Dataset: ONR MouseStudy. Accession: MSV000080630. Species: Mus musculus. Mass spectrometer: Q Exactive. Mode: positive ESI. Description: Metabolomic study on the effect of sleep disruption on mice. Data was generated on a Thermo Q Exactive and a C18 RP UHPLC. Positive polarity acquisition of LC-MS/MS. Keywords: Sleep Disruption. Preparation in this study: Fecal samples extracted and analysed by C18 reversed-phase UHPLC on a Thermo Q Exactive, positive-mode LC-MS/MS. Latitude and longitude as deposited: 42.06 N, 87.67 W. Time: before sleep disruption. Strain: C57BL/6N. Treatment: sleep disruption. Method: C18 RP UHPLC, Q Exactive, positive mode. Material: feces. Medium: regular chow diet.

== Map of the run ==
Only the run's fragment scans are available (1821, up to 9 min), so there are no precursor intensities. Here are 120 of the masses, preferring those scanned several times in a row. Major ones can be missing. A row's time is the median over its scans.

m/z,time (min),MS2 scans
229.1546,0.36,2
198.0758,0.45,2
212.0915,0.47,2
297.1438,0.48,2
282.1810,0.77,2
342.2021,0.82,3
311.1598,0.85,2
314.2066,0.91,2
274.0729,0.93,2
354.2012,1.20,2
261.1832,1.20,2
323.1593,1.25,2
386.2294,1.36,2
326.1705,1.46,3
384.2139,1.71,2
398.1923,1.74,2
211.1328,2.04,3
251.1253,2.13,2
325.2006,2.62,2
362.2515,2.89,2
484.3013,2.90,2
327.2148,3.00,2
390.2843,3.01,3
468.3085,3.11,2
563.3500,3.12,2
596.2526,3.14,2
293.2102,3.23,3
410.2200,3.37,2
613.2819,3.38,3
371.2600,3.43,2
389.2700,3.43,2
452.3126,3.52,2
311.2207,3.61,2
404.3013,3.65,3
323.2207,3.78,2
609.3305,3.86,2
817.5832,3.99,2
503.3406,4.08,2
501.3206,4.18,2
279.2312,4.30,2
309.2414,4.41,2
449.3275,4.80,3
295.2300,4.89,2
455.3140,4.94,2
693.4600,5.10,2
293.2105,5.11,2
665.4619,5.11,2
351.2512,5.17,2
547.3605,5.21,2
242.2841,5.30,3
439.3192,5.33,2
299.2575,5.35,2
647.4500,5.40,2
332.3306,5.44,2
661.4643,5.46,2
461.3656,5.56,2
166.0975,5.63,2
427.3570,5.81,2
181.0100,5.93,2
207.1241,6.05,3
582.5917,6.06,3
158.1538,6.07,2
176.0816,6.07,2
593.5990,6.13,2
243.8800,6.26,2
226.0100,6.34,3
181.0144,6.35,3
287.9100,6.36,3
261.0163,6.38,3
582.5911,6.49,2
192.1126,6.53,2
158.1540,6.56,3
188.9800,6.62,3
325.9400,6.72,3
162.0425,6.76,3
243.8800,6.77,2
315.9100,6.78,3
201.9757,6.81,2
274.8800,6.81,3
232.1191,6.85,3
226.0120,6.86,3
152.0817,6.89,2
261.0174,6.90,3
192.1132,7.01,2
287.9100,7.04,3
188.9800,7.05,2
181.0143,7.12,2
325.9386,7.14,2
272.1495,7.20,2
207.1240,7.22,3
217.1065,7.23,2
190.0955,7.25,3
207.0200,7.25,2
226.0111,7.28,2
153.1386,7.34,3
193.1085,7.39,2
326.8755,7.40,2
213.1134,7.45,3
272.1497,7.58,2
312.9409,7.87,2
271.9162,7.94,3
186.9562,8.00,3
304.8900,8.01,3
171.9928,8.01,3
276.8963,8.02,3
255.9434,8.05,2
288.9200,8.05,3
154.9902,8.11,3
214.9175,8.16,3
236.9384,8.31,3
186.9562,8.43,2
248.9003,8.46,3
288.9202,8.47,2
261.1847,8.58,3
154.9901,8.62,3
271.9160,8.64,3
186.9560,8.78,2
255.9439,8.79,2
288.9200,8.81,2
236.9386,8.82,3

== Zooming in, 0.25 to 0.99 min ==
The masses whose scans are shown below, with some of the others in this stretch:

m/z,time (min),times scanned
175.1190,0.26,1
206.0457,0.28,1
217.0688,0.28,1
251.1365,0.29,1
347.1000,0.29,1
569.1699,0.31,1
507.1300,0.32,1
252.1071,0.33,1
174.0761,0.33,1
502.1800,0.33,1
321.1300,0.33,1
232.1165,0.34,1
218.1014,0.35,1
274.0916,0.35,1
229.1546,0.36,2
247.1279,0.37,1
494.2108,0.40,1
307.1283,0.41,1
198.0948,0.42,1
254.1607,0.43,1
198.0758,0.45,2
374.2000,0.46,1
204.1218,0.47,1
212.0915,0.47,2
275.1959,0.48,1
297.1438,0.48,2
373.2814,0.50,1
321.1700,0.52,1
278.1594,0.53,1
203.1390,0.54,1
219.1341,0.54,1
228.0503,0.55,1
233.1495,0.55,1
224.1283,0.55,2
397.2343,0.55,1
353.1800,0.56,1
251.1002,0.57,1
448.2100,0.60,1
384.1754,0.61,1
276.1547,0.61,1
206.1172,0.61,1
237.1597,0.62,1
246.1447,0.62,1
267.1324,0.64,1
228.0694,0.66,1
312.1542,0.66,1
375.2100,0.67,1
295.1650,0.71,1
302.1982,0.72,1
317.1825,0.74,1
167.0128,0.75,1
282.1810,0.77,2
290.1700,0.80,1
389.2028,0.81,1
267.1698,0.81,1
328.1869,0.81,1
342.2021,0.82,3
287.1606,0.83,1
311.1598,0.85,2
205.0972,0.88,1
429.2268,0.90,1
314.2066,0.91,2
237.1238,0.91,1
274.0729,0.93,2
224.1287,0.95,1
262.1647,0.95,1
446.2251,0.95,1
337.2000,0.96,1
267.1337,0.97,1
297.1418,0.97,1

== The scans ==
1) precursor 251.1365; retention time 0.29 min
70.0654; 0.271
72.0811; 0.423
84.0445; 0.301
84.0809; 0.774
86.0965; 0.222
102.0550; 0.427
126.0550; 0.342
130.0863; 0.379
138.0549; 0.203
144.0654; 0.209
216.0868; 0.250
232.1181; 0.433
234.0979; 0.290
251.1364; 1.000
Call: Composition C11H20N2NaO3+; not identified further. This ion alone may not settle the call. Estimated probability 0.96.
Peaks:
- 251.1364: precursor
- 144.0654: C6H10NO3+
- 138.0549: C7H8NO2+
- 130.0863: C6H12NO2+
- 126.0550: C6H8NO2+
- 102.0550: C4H8NO2+
- 86.0965: C5H12N+
- 84.0809: C5H10N+
- 84.0445: C4H6NO+
- 72.0811: C4H10N+
- 70.0654: C4H8N+

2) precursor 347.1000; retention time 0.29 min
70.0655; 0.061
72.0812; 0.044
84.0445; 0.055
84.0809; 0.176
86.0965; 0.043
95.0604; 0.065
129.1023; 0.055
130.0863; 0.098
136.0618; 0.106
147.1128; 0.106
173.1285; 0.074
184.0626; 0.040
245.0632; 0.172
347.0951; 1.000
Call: Small ions: 95.0604 C5H7N2+, 86.0965 C5H12N+, 84.0809 C5H10N+, 84.0445 C4H6NO+, 72.0812 C4H10N+, 70.0655 C4H8N+. Often a marker: 86.0965 (leucine or isoleucine immonium), 84.0809 (lysine or pipecolate immonium), 84.0445 (glutamate or glutamine fragment); isomers are possible.

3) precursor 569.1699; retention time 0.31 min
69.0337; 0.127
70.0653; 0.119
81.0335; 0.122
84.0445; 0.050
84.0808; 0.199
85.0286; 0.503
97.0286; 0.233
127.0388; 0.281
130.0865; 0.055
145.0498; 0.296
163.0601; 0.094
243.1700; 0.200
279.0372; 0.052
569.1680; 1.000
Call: Small ions: 85.0286 C4H5O2+, 84.0808 C5H10N+, 84.0445 C4H6NO+, 70.0653 C4H8N+. Often a marker: 84.0808 (lysine or pipecolate immonium), 70.0653 (proline immonium); isomers are possible.

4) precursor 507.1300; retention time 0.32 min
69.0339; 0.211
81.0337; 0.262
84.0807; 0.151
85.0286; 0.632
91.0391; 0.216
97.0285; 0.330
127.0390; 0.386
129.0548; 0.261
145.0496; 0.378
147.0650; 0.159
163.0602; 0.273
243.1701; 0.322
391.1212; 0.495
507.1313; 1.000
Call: Small ions: 91.0391 C3H7O3+, 85.0286 C4H5O2+, 84.0807 C5H10N+, 69.0339 C4H5O+. Often a marker: 84.0807 (lysine or pipecolate immonium); isomers are possible.

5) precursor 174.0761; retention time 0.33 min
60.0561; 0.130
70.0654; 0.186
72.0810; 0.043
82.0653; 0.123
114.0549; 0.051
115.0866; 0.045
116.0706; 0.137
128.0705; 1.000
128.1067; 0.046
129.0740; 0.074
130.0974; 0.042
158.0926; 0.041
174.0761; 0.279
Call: C7H12NO4+; most likely C7H11NO4 as [M+H]+. No structure assigned. Estimated probability 0.96. Class: Carboxylic acids and derivatives.
Structure candidates for C7H11NO4 [M+H]+, most likely first:
- 2,6-Piperidinedicarboxylic acid, O=C(O)C1CCCC(C(=O)O)N1, p=0.14
- something else, p=0.86
Peaks:
- 174.0761: precursor
- 128.0705: C6H10NO2+ loss of CH2O2
- 116.0706: C5H10NO2+ loss of C2H2O2
- 114.0549: C5H8NO2+ loss of C2H4O2
- 82.0653: C5H8N+ loss of C2H4O4
- 72.0810: C4H10N+
- 70.0654: C4H8N+

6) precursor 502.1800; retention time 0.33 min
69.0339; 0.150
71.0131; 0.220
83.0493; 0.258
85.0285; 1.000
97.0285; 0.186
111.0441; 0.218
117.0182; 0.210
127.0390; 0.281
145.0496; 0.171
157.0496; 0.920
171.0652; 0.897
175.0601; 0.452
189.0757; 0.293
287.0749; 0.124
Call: Best ion formula, uncertain: C18H32NO15+. Estimated probability 0.54.
Peaks:
- 189.0757: C8H13O5+
- 175.0601: C7H11O5+
- 171.0652: C8H11O4+
- 157.0496: C7H9O4+
- 145.0496: C6H9O4+
- 127.0390: C6H7O3+
- 117.0182: C4H5O4+
- 111.0441: C6H7O2+
- 97.0285: C5H5O2+
- 85.0285: C4H5O2+
- 83.0493: C5H7O+
- 71.0131: C3H3O2+
- 69.0339: C4H5O+

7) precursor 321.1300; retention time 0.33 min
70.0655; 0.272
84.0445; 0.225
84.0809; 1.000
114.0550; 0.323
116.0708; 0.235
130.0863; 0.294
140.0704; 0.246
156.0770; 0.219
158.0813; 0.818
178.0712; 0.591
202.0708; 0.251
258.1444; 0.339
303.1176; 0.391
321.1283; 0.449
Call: C12H21N2O8+; most likely C12H20N2O8 as [M+H]+. No structure assigned. Estimated probability 0.95. Class: Carboxylic acids and derivatives.
Structure candidates for C12H20N2O8 [M+H]+, most likely first:
- Mugineic acid, O=C(O)C(O)CCNC(C(=O)O)C(O)CN1CCC1C(=O)O, p=0.41
- 3-epi-3-hydroxy-2'-deoxymugineic acid, O=C(O)C(O)CCNC(CCN1CC(O)C1C(=O)O)C(=O)O, p=0.14
- something else, p=0.45
Peaks:
- 321.1283: precursor
- 303.1176: C12H19N2O7+ loss of H2O
- 202.0708: C8H12NO5+
- 178.0712: C6H12NO5+
- 158.0813: C7H12NO3+
- 140.0704: C7H10NO2+
- 130.0863: C6H12NO2+
- 116.0708: C5H10NO2+
- 114.0550: C5H8NO2+
- 84.0809: C5H10N+
- 84.0445: C4H6NO+
- 70.0655: C4H8N+

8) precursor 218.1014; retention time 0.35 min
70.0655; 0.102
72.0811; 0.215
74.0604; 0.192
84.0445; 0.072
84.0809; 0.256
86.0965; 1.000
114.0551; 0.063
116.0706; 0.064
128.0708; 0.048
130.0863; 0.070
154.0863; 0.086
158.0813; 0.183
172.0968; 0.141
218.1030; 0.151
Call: Composition C9H16NO5+; not identified further. Estimated probability 1.00. Class: Carboxylic acids and derivatives.
Peaks:
- 218.1030: precursor
- 172.0968: C8H14NO3+ loss of CH2O2
- 158.0813: C7H12NO3+ loss of C2H4O2
- 154.0863: C8H12NO2+ loss of CH2O2 + H2O
- 130.0863: C6H12NO2+ loss of C3H4O3
- 128.0708: C6H10NO2+ loss of C3H6O3
- 116.0706: C5H10NO2+
- 114.0551: C5H8NO2+
- 86.0965: C5H12N+
- 84.0809: C5H10N+
- 84.0445: C4H6NO+
- 74.0604: C3H8NO+
- 72.0811: C4H10N+
- 70.0655: C4H8N+

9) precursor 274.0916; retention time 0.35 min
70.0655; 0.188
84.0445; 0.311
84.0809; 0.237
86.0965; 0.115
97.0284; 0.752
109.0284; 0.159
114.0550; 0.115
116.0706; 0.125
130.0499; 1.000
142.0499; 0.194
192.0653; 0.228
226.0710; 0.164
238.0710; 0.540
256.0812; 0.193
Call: Composition C11H16NO7+; not identified further. Estimated probability 0.99. Class: Carboxylic acids and derivatives.
Structure candidates for C11H17NO8 [M+H-H2O]+, most likely first:
- N-Fructosyl pyroglutamate, O=C(O)C1CCC(=O)N1CC1(O)OC(CO)C(O)C1O, p=0.12
- O=C(O)C1CCC(=O)N1CC1(O)OCC(O)C(O)C1O, p=0.07
- O=C(CN1C(=O)CCC1C(=O)O)C(O)C(O)C(O)CO, p=0.04
- something else, p=0.77
Peaks:
- 256.0812: C11H14NO6+ loss of H2O
- 238.0710: C11H12NO5+ loss of 2 H2O
- 226.0710: C10H12NO5+ loss of CH4O2
- 192.0653: C10H10NO3+
- 142.0499: C6H8NO3+
- 130.0499: C5H8NO3+
- 116.0706: C5H10NO2+
- 114.0550: C5H8NO2+
- 109.0284: C6H5O2+
- 97.0284: C5H5O2+
- 86.0965: C5H12N+
- 84.0809: C5H10N+
- 84.0445: C4H6NO+
- 70.0655: C4H8N+

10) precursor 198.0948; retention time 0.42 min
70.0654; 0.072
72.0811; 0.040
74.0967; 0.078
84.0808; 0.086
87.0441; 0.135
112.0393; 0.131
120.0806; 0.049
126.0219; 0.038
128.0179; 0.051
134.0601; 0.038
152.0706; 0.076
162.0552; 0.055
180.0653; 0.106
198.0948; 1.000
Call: Small ions: 120.0806 C8H10N+, 84.0808 C5H10N+, 74.0967 C4H12N+, 72.0811 C4H10N+, 70.0654 C4H8N+. Often a marker: 120.0806 (phenylalanine immonium), 84.0808 (lysine or pipecolate immonium), 70.0654 (proline immonium); isomers are possible.

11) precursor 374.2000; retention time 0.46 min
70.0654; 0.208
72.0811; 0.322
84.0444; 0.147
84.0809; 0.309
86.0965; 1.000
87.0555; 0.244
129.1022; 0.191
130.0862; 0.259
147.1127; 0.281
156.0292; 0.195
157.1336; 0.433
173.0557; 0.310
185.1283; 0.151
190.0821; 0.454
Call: C15H28N5O6+; most likely C15H27N5O6 as [M+H]+. No structure assigned. Estimated probability 0.98. Class: Polypeptides.
Peaks:
- 190.0821: C6H12N3O4+
- 185.1283: C9H17N2O2+
- 173.0557: C6H9N2O4+
- 157.1336: C8H17N2O+
- 156.0292: C6H6NO4+
- 147.1127: C6H15N2O2+
- 130.0862: C6H12NO2+
- 129.1022: C6H13N2O+
- 87.0555: C3H7N2O+
- 86.0965: C5H12N+
- 84.0809: C5H10N+
- 84.0444: C4H6NO+
- 72.0811: C4H10N+
- 70.0654: C4H8N+

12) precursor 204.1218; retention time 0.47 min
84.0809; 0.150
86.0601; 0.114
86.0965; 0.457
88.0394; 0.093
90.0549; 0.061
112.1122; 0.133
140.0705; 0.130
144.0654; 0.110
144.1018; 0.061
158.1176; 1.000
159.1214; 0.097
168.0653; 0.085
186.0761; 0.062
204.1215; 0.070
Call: Composition C9H18NO4+; not identified further. Estimated probability 1.00. Class: Carboxylic acids and derivatives.
Peaks:
- 204.1215: precursor
- 158.1176: C8H16NO2+ loss of CH2O2
- 144.1018: C7H14NO2+ loss of C2H4O2
- 144.0654: C6H10NO3+ loss of C3H8O
- 140.0705: C7H10NO2+
- 112.1122: C7H14N+ loss of C2H4O4
- 90.0549: C3H8NO2+
- 88.0394: C3H6NO2+
- 86.0965: C5H12N+
- 86.0601: C4H8NO+
- 84.0809: C5H10N+

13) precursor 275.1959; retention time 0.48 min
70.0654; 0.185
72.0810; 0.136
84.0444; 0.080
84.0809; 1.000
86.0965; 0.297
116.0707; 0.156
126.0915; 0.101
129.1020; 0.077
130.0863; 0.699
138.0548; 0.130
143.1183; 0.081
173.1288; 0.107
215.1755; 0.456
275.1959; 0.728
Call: Best ion formula, uncertain: C13H27N2O4+. Estimated probability 0.70.
Peaks:
- 275.1959: precursor
- 215.1755: C11H23N2O2+ loss of C2H4O2
- 173.1288: C8H17N2O2+
- 143.1183: C7H15N2O+
- 138.0548: C7H8NO2+
- 130.0863: C6H12NO2+
- 129.1020: C6H13N2O+
- 126.0915: C7H12NO+
- 116.0707: C5H10NO2+
- 86.0965: C5H12N+
- 84.0809: C5H10N+
- 84.0444: C4H6NO+
- 72.0810: C4H10N+
- 70.0654: C4H8N+

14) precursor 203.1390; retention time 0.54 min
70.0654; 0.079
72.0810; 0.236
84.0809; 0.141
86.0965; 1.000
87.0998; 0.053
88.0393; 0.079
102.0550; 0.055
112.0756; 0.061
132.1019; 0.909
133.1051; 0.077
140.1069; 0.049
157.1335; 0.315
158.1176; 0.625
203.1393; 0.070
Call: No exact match. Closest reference: Gly-Ile, CCC(C)C(NC(=O)CN)C(=O)O ([M+H]+ 189.1234), shifted by +14.0157 (+CH2). (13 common, 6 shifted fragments) So [M+H]+ of C9H18N2O3. Treat the relationship as a lead only.
Peaks:
- 203.1393: precursor
- 158.1176: C8H16NO2+ loss of CH3NO
- 157.1335: C8H17N2O+ loss of CH2O2
- 140.1069: C8H14NO+ loss of CH5NO2
- 132.1019: C6H14NO2+ loss of C3H5NO
- 102.0550: C4H8NO2+
- 88.0393: C3H6NO2+
- 86.0965: C5H12N+
- 84.0809: C5H10N+
- 72.0810: C4H10N+
- 70.0654: C4H8N+

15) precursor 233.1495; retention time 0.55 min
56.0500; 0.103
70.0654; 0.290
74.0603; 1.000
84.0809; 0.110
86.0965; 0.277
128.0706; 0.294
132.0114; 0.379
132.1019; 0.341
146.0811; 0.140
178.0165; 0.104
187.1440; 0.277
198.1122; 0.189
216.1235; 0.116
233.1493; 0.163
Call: C10H21N2O4+; most likely C10H20N2O4 as [M+H]+. No structure assigned. Estimated probability 0.99. Class: Carboxylic acids and derivatives.
Structure candidates for C10H20N2O4 [M+H]+, most likely first:
- Thr-Ile, CCC(C)C(NC(=O)C(N)C(C)O)C(=O)O, p=0.09
- Threonylleucine, CC(C)CC(NC(=O)C(N)C(C)O)C(=O)O, p=0.07
- something else, p=0.84
Peaks:
- 233.1493: precursor
- 216.1235: C10H18NO4+ loss of NH3
- 198.1122: C10H16NO3+ loss of H2O + NH3
- 187.1440: C9H19N2O2+ loss of CH2O2
- 146.0811: C6H12NO3+ loss of C4H9NO
- 132.1019: C6H14NO2+
- 128.0706: C6H10NO2+
- 86.0965: C5H12N+
- 84.0809: C5H10N+
- 74.0603: C3H8NO+
- 70.0654: C4H8N+
- 56.0500: C3H6N+

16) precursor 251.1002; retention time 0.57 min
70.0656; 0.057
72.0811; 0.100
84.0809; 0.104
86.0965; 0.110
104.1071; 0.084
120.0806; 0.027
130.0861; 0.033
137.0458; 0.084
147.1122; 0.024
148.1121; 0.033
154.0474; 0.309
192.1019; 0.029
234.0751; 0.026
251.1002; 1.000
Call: C10H16N2NaO4+; most likely C10H16N2O4 as [M+Na]+. No structure assigned. Estimated probability 0.91. Class: Carboxylic acids and derivatives.
Peaks:
- 251.1002: precursor
- 234.0751: C10H13NNaO4+ loss of NH3
- 154.0474: C5H9NNaO3+ loss of C5H7NO
- 147.1122: C6H15N2O2+
- 130.0861: C6H12NO2+
- 120.0806: C8H10N+
- 104.1071: C5H14NO+
- 86.0965: C5H12N+
- 84.0809: C5H10N+
- 72.0811: C4H10N+
- 70.0656: C4H8N+

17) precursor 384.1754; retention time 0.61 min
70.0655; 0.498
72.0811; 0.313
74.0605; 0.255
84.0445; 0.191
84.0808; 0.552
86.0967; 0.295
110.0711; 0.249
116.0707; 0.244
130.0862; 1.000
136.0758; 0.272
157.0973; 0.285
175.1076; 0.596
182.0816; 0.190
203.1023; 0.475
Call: Likely Thr-Thr-Tyr, CC(O)C(N)C(=O)NC(C(=O)NC(Cc1ccc(O)cc1)C(=O)O)C(C)O or a close isomer (C17H25N3O7, [M+H]+). Estimated probability 0.70.
Peaks:
- 203.1023: C8H15N2O4+
- 182.0816: C9H12NO3+
- 175.1076: C7H15N2O3+
- 157.0973: C7H13N2O2+
- 136.0758: C8H10NO+
- 130.0862: C6H12NO2+
- 116.0707: C5H10NO2+
- 110.0711: C5H8N3+
- 86.0967: C5H12N+
- 84.0808: C5H10N+
- 84.0445: C4H6NO+
- 74.0605: C3H8NO+
- 72.0811: C4H10N+
- 70.0655: C4H8N+

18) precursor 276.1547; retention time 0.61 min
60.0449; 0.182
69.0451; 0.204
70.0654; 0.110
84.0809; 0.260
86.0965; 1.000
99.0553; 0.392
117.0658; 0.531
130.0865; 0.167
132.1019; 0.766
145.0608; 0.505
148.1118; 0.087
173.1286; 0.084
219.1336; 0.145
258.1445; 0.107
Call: C11H22N3O5+; most likely C11H21N3O5 as [M+H]+. No structure assigned. Estimated probability 1.00. Class: Carboxylic acids and derivatives.
Structure candidates for C11H21N3O5 [M+H]+, most likely first:
- Gly-Ser-Leu, CC(C)CC(NC(=O)C(CO)NC(=O)CN)C(=O)O, p=0.41
- Gly-Ser-Ile, CCC(C)C(NC(=O)C(CO)NC(=O)CN)C(=O)O, p=0.06
- something else, p=0.53
Peaks:
- 258.1445: C11H20N3O4+ loss of H2O
- 219.1336: C9H19N2O4+ loss of C2H3NO
- 173.1286: C8H17N2O2+
- 148.1118: C10H14N+
- 145.0608: C5H9N2O3+
- 132.1019: C6H14NO2+
- 130.0865: C6H12NO2+
- 117.0658: C4H9N2O2+
- 99.0553: C4H7N2O+
- 86.0965: C5H12N+
- 84.0809: C5H10N+
- 70.0654: C4H8N+
- 69.0451: C3H5N2+
- 60.0449: C2H6NO+

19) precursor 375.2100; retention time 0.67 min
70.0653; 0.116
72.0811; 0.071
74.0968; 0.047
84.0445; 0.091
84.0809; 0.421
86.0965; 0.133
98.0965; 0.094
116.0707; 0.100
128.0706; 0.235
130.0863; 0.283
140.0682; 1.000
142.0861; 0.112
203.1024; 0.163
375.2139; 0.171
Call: Small ions: 116.0707 C5H10NO2+, 98.0965 C6H12N+, 86.0965 C5H12N+, 84.0809 C5H10N+, 84.0445 C4H6NO+, 72.0811 C4H10N+, 70.0653 C4H8N+. Often a marker: 84.0809 (lysine or pipecolate immonium); isomers are possible.

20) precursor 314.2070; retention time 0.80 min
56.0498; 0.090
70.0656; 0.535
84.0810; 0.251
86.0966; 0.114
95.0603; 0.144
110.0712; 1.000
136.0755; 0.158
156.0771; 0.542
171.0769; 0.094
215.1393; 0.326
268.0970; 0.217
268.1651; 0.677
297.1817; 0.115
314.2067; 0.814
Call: C15H28N3O4+; most likely C15H27N3O4 as [M+H]+. No structure assigned. Estimated probability 0.81.
Peaks:
- 314.2067: precursor
- 297.1817: C15H25N2O4+ loss of NH3
- 268.1651: C13H22N3O3+ loss of C2H6O
- 215.1393: C10H19N2O3+ loss of C5H9NO
- 171.0769: C7H11N2O3+
- 156.0771: C6H10N3O2+
- 136.0755: C8H10NO+
- 110.0712: C5H8N3+
- 95.0603: C5H7N2+
- 86.0966: C5H12N+
- 84.0810: C5H10N+
- 70.0656: C4H8N+
- 56.0498: C3H6N+

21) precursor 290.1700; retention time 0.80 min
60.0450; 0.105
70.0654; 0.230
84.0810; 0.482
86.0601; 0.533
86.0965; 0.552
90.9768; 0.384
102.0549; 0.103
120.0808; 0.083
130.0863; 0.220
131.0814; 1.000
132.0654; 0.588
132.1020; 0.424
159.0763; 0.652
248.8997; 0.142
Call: Best ion formula, uncertain: C12H24N3O5+. A better scan would help confirm this. Estimated probability 0.59.
Peaks:
- 159.0763: C6H11N2O3+
- 132.1020: C6H14NO2+
- 132.0654: C5H10NO3+
- 131.0814: C5H11N2O2+
- 130.0863: C6H12NO2+
- 120.0808: C8H10N+
- 102.0549: C4H8NO2+
- 86.0965: C5H12N+
- 86.0601: C4H8NO+
- 84.0810: C5H10N+
- 70.0654: C4H8N+
- 60.0450: C2H6NO+

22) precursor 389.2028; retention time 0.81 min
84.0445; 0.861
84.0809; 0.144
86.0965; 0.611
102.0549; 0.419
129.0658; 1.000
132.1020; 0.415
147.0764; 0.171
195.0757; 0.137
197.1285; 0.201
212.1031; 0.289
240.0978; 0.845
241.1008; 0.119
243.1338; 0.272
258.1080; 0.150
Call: C16H29N4O7+; most likely C16H28N4O7 as [M+H]+. No structure assigned. Estimated probability 1.00.
Peaks:
- 258.1080: C10H16N3O5+
- 243.1338: C11H19N2O4+
- 240.0978: C10H14N3O4+
- 212.1031: C9H14N3O3+
- 197.1285: C10H17N2O2+
- 195.0757: C9H11N2O3+
- 147.0764: C5H11N2O3+
- 132.1020: C6H14NO2+
- 129.0658: C5H9N2O2+
- 102.0549: C4H8NO2+
- 86.0965: C5H12N+
- 84.0809: C5H10N+
- 84.0445: C4H6NO+

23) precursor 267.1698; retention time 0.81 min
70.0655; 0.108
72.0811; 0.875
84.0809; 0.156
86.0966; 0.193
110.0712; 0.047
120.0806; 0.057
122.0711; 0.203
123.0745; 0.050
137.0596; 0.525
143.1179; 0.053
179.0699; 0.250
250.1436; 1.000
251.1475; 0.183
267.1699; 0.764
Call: Composition C14H23N2O3+; not identified further. Estimated probability 1.00. Class: Phenols.
Peaks:
- 267.1699: precursor
- 250.1436: C14H20NO3+ loss of NH3
- 179.0699: C10H11O3+ loss of C4H12N2
- 143.1179: C7H15N2O+
- 137.0596: C8H9O2+
- 120.0806: C8H10N+
- 86.0966: C5H12N+
- 84.0809: C5H10N+
- 72.0811: C4H10N+
- 70.0655: C4H8N+

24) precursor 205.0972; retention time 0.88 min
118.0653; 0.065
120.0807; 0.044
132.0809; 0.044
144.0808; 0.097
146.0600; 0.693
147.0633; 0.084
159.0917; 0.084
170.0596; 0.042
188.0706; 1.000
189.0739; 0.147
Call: [M+H]+ of Tryptophan (C11H12N2O2); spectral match. NC(Cc1c[nH]c2ccccc12)C(=O)O Could also be O=C(O)CNCc1c[nH]c2ccccc12.
Peaks:
- 188.0706: C11H10NO2+ loss of NH3
- 170.0596: C11H8NO+ loss of H2O + NH3
- 159.0917: C10H11N2+ loss of CH2O2
- 146.0600: C9H8NO+ loss of C2H5NO
- 144.0808: C10H10N+ loss of CH3NO2
- 132.0809: C9H10N+ loss of C2H3NO2
- 118.0653: C8H8N+ loss of C3H5NO2

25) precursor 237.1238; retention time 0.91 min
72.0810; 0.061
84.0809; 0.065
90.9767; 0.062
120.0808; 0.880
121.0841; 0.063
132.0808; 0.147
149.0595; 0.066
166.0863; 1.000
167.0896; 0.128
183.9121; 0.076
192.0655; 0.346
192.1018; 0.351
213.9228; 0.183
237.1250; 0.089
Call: Composition C12H17N2O3+; not identified further. Estimated probability 1.00. Class: Carboxylic acids and derivatives.
Structure candidates for C12H16N2O3 [M+H]+, most likely first:
- Ala-phe, CC(N)C(=O)NC(Cc1ccccc1)C(=O)O, p=0.29
- 2-(ethylcarbamoylamino)-3-phenylpropanoic acid, CCNC(=O)NC(Cc1ccccc1)C(=O)O, p=0.08
- beta-Ala-Phe, NCCC(=O)NC(Cc1ccccc1)C(=O)O, p=0.03
- something else, p=0.60
Peaks:
- 237.1250: precursor
- 192.1018: C11H14NO2+ loss of CH3NO
- 192.0655: C10H10NO3+ loss of C2H7N
- 166.0863: C9H12NO2+ loss of C3H5NO
- 149.0595: C9H9O2+ loss of C3H8N2O
- 132.0808: C9H10N+
- 120.0808: C8H10N+
- 84.0809: C5H10N+
- 72.0810: C4H10N+

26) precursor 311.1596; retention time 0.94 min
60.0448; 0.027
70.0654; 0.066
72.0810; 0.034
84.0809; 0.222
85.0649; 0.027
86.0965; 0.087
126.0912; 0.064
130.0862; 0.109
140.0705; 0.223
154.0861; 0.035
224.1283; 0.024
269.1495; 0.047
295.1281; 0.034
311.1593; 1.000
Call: C15H23N2O5+; most likely C15H22N2O5 as [M+H]+. No structure assigned. Estimated probability 0.96.
Structure candidates for C15H22N2O5 [M+H]+, most likely first:
- COc1cn(CCCCC(NC(C)=O)C(=O)O)c(C)cc1=O (in silico), p=0.07
- CCc1c(O)c(=O)ccn1CCCCC(NC(C)=O)C(=O)O (in silico), p=0.03
- something else, p=0.90
Peaks:
- 311.1593: precursor
- 295.1281: C14H19N2O5+ loss of CH4
- 269.1495: C13H21N2O4+ loss of C2H2O
- 224.1283: C12H18NO3+ loss of C3H5NO2
- 154.0861: C8H12NO2+
- 140.0705: C7H10NO2+
- 130.0862: C6H12NO2+
- 126.0912: C7H12NO+
- 86.0965: C5H12N+
- 85.0649: C5H9O+
- 84.0809: C5H10N+
- 72.0810: C4H10N+
- 70.0654: C4H8N+
- 60.0448: C2H6NO+

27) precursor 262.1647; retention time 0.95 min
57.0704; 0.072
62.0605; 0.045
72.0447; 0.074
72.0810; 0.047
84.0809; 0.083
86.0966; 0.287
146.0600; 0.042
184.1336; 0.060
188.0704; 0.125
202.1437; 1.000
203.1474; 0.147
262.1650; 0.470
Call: Composition C12H24NO5+; not identified further. Estimated probability 0.93.
Peaks:
- 262.1650: precursor
- 202.1437: C10H20NO3+ loss of C2H4O2
- 184.1336: C10H18NO2+ loss of C2H6O3
- 146.0600: C9H8NO+
- 86.0966: C5H12N+
- 84.0809: C5H10N+
- 72.0810: C4H10N+
- 72.0447: C3H6NO+
- 62.0605: C2H8NO+
- 57.0704: C4H9+

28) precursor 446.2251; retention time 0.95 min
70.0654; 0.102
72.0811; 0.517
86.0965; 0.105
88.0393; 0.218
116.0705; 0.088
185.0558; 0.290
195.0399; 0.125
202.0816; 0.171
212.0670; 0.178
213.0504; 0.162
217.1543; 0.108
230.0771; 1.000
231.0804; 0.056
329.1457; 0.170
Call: C18H32N5O8+; most likely C18H31N5O8 as [M+H]+. No structure assigned. Estimated probability 0.99. Class: Polypeptides.
Structure candidates for C18H31N5O8 [M+H]+, most likely first:
- CC(C)C(NC(=O)C(NC(=O)C(CC(N)=O)NC(=O)C(N)CC(=O)O)C(C)C)C(=O)O (in silico), p=0.18
- something else, p=0.82
Peaks:
- 329.1457: C13H21N4O6+
- 230.0771: C8H12N3O5+
- 217.1543: C10H21N2O3+
- 213.0504: C8H9N2O5+
- 212.0670: C8H10N3O4+
- 202.0816: C7H12N3O4+
- 195.0399: C8H7N2O4+
- 185.0558: C7H9N2O4+
- 116.0705: C5H10NO2+
- 88.0393: C3H6NO2+
- 86.0965: C5H12N+
- 72.0811: C4H10N+
- 70.0654: C4H8N+

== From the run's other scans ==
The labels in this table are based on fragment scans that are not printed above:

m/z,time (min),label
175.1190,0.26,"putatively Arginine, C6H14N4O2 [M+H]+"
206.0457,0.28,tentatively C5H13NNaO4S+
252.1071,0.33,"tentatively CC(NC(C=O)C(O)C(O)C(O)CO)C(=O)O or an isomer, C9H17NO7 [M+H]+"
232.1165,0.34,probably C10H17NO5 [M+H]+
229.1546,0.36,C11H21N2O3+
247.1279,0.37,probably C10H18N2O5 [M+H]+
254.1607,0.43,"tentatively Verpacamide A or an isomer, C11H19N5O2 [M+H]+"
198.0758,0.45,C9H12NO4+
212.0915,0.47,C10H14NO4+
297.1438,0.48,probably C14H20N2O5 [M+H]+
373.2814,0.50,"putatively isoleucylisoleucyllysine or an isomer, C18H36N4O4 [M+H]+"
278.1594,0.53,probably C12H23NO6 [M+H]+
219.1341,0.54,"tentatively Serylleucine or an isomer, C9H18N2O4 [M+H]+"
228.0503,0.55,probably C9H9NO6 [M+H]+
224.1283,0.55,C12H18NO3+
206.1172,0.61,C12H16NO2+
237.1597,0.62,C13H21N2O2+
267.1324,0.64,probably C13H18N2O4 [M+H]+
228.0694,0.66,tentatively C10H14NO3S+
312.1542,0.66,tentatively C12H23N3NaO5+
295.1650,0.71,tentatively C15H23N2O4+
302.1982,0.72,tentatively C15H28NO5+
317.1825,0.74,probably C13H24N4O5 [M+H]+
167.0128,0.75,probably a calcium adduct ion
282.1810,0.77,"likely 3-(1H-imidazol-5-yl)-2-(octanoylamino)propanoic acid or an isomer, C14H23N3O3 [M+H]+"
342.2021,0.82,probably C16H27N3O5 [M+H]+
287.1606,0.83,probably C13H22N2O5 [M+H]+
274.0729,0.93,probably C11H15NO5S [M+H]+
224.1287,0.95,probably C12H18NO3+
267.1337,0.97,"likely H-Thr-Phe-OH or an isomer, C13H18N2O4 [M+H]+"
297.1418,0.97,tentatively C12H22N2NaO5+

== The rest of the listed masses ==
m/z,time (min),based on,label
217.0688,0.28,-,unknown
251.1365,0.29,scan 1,probably C11H20N2NaO3+
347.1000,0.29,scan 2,unknown
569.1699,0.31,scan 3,unknown
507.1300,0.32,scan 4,unknown
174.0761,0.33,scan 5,probably C7H11NO4 [M+H]+
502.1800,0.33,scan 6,tentatively C18H32NO15+
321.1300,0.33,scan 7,probably C12H20N2O8 [M+H]+
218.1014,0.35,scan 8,C9H16NO5+
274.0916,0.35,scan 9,C11H16NO7+
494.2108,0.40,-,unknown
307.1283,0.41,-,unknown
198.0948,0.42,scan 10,unknown
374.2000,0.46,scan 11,probably C15H27N5O6 [M+H]+
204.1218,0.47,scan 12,C9H18NO4+
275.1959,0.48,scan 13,tentatively C13H27N2O4+
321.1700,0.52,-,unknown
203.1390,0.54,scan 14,probably C9H18N2O3 [M+H]+
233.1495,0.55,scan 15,probably C10H20N2O4 [M+H]+
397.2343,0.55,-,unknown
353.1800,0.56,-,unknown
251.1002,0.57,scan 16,probably C10H16N2O4 [M+Na]+
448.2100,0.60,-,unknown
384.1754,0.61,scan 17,"likely Thr-Thr-Tyr or an isomer, C17H25N3O7 [M+H]+"
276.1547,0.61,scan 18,probably C11H21N3O5 [M+H]+
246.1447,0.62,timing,probably [M+NH4]+ of the molecule that gives 251.1002 (C10H16N2O4)
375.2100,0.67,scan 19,unknown
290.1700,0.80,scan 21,tentatively C12H24N3O5+
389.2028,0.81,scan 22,probably C16H28N4O7 [M+H]+
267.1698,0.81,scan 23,C14H23N2O3+
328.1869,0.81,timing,probably [M+NH4]+ of the molecule that gives 311.1598 (C15H22N2O5)
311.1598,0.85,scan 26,probably C15H22N2O5 [M+H]+
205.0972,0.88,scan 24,"putatively Tryptophan or an isomer, C11H12N2O2 [M+H]+"
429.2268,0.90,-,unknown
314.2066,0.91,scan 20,probably C15H27N3O4 [M+H]+
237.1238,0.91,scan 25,C12H17N2O3+
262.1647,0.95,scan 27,C12H24NO5+
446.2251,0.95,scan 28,probably C18H31N5O8 [M+H]+
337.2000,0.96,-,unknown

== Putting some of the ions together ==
- At 0.57 min, 2 masses probably come from one molecule, C10H16N2O4: 251.1002 [M+Na]+ and 246.1447 [M+NH4]+.
- At 0.85 min, 2 masses probably come from one molecule, C15H22N2O5: 311.1598 [M+H]+ and 328.1869 [M+NH4]+.